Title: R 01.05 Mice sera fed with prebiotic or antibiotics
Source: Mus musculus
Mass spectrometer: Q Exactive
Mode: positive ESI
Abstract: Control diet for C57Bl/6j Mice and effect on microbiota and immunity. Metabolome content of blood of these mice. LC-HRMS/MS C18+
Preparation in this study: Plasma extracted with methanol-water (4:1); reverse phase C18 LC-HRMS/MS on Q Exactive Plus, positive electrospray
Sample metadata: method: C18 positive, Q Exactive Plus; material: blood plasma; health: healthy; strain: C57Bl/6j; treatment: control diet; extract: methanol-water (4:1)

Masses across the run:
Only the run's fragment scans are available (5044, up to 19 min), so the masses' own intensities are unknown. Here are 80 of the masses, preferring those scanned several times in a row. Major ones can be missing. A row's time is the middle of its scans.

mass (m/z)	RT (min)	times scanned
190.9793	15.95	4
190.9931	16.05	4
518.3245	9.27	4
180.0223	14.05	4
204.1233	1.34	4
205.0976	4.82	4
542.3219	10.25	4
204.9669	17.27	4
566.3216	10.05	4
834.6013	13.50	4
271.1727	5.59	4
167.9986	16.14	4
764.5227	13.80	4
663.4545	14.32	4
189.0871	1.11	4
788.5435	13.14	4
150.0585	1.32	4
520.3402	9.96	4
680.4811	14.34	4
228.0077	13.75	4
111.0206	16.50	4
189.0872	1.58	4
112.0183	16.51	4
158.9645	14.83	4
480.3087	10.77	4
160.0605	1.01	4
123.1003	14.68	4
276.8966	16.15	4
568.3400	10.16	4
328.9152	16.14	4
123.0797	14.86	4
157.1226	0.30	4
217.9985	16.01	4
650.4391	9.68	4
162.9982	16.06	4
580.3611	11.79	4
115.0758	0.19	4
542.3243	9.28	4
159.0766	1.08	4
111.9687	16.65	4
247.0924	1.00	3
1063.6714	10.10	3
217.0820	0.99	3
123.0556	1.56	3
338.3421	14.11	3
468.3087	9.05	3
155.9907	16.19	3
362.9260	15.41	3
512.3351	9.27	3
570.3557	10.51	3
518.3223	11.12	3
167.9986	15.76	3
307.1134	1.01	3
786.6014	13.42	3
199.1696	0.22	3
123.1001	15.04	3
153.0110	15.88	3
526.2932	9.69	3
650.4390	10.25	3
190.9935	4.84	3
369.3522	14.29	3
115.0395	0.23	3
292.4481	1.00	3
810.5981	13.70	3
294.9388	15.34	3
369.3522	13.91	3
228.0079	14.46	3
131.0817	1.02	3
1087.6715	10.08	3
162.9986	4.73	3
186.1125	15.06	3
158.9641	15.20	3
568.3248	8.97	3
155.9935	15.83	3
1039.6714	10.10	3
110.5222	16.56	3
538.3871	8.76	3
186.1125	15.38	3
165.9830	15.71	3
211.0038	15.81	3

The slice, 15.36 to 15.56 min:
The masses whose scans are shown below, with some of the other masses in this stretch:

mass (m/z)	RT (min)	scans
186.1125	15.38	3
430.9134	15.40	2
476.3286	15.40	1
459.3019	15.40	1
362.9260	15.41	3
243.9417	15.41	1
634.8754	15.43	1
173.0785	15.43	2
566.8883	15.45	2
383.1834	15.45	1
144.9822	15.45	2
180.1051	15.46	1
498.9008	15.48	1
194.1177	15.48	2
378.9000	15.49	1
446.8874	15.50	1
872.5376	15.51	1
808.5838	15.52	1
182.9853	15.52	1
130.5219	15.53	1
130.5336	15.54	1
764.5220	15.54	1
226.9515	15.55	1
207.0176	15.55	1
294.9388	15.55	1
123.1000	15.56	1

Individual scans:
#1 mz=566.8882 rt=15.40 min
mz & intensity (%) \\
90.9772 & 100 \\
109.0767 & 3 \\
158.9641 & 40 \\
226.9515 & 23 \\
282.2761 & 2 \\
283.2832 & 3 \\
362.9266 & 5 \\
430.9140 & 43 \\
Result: Reads as salt cluster ion.

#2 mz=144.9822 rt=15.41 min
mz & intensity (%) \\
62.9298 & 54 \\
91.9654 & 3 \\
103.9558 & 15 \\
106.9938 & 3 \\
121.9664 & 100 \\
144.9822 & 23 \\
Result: Reads as inorganic or metal-containing ion.

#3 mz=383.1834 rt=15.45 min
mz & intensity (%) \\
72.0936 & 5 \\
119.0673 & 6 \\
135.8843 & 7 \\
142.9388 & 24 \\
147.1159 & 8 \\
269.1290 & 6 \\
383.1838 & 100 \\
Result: Best ion formula, uncertain: C21H28NaO5+.

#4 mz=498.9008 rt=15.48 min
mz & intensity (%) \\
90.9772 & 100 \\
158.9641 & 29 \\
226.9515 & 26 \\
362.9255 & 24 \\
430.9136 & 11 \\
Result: Reads as salt cluster ion.

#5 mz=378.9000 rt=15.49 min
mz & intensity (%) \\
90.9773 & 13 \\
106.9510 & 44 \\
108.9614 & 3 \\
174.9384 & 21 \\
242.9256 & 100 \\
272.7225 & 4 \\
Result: Reads as inorganic or metal-containing ion.

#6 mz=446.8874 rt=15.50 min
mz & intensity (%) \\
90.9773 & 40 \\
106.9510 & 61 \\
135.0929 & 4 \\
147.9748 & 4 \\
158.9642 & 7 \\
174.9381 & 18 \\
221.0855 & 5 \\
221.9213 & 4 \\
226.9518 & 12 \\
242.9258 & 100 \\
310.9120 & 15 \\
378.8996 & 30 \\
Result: Reads as inorganic or metal-containing ion.

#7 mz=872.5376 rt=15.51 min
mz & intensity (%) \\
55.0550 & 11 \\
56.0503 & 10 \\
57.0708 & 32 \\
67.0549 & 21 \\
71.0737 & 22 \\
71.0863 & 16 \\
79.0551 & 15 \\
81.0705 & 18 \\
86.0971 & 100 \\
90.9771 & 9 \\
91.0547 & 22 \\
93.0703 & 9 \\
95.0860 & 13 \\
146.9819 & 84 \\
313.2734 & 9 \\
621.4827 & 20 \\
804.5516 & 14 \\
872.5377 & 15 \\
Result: Unassigned.

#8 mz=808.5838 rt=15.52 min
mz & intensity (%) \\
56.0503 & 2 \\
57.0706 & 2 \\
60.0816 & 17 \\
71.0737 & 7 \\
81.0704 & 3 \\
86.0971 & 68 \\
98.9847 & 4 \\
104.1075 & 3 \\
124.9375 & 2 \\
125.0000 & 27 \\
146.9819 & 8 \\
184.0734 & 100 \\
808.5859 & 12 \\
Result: Best ion formula, uncertain: C44H84NNaO8P+.

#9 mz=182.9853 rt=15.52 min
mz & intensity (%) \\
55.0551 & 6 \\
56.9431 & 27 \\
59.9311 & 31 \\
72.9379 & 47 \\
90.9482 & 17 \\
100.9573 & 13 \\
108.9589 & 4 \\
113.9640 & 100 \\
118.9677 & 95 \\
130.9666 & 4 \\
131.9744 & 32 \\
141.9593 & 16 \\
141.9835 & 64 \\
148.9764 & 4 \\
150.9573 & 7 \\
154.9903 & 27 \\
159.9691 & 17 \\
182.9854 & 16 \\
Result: Reads as inorganic or metal-containing ion.

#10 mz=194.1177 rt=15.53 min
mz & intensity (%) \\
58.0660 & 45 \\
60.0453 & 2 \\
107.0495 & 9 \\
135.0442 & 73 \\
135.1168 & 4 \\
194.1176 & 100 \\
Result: Fragment formulas: 135.0442 C8H7O2+, 58.0660 C3H8N+. Tentatively (4-carboxyphenyl)methyl-trimethylazanium, C[N+](C)(C)Cc1ccc(C(=O)O)cc1 (C11H16NO2, [M]+).
Chance of each structure for C11H16NO2 [M]+:
- (4-carboxyphenyl)methyl-trimethylazanium, C[N+](C)(C)Cc1ccc(C(=O)O)cc1 0.57
- (3-carboxyphenyl)methyl-trimethylazanium, C[N+](C)(C)Cc1cccc(C(=O)O)c1 0.06
- something else 0.37

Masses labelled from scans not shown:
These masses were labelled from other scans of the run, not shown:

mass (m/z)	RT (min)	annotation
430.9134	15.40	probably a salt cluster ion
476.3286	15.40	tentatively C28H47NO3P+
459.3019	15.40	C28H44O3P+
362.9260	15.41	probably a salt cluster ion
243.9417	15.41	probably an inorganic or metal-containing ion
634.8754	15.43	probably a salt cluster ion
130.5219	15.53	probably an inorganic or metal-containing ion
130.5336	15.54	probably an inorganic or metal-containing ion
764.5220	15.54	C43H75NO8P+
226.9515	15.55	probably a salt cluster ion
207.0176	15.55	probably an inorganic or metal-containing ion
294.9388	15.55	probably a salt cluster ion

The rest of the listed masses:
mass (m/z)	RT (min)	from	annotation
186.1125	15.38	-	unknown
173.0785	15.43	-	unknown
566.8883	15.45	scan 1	probably a salt cluster ion
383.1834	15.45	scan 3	tentatively C21H28NaO5+
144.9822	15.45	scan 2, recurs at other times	probably an inorganic or metal-containing ion (perhaps background, or a peak's tail)
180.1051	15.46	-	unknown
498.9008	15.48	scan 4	probably a salt cluster ion
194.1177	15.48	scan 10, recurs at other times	tentatively (4-carboxyphenyl)methyl-trimethylazanium, C11H16NO2 [M]+, usually a lab contaminant (perhaps background, or a peak's tail)
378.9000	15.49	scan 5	probably an inorganic or metal-containing ion
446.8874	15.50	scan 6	probably an inorganic or metal-containing ion
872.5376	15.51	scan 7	unknown
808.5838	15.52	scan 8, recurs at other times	tentatively C44H84NNaO8P+ (perhaps background, or a peak's tail)
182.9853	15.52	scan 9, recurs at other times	probably an inorganic or metal-containing ion (perhaps background, or a peak's tail)
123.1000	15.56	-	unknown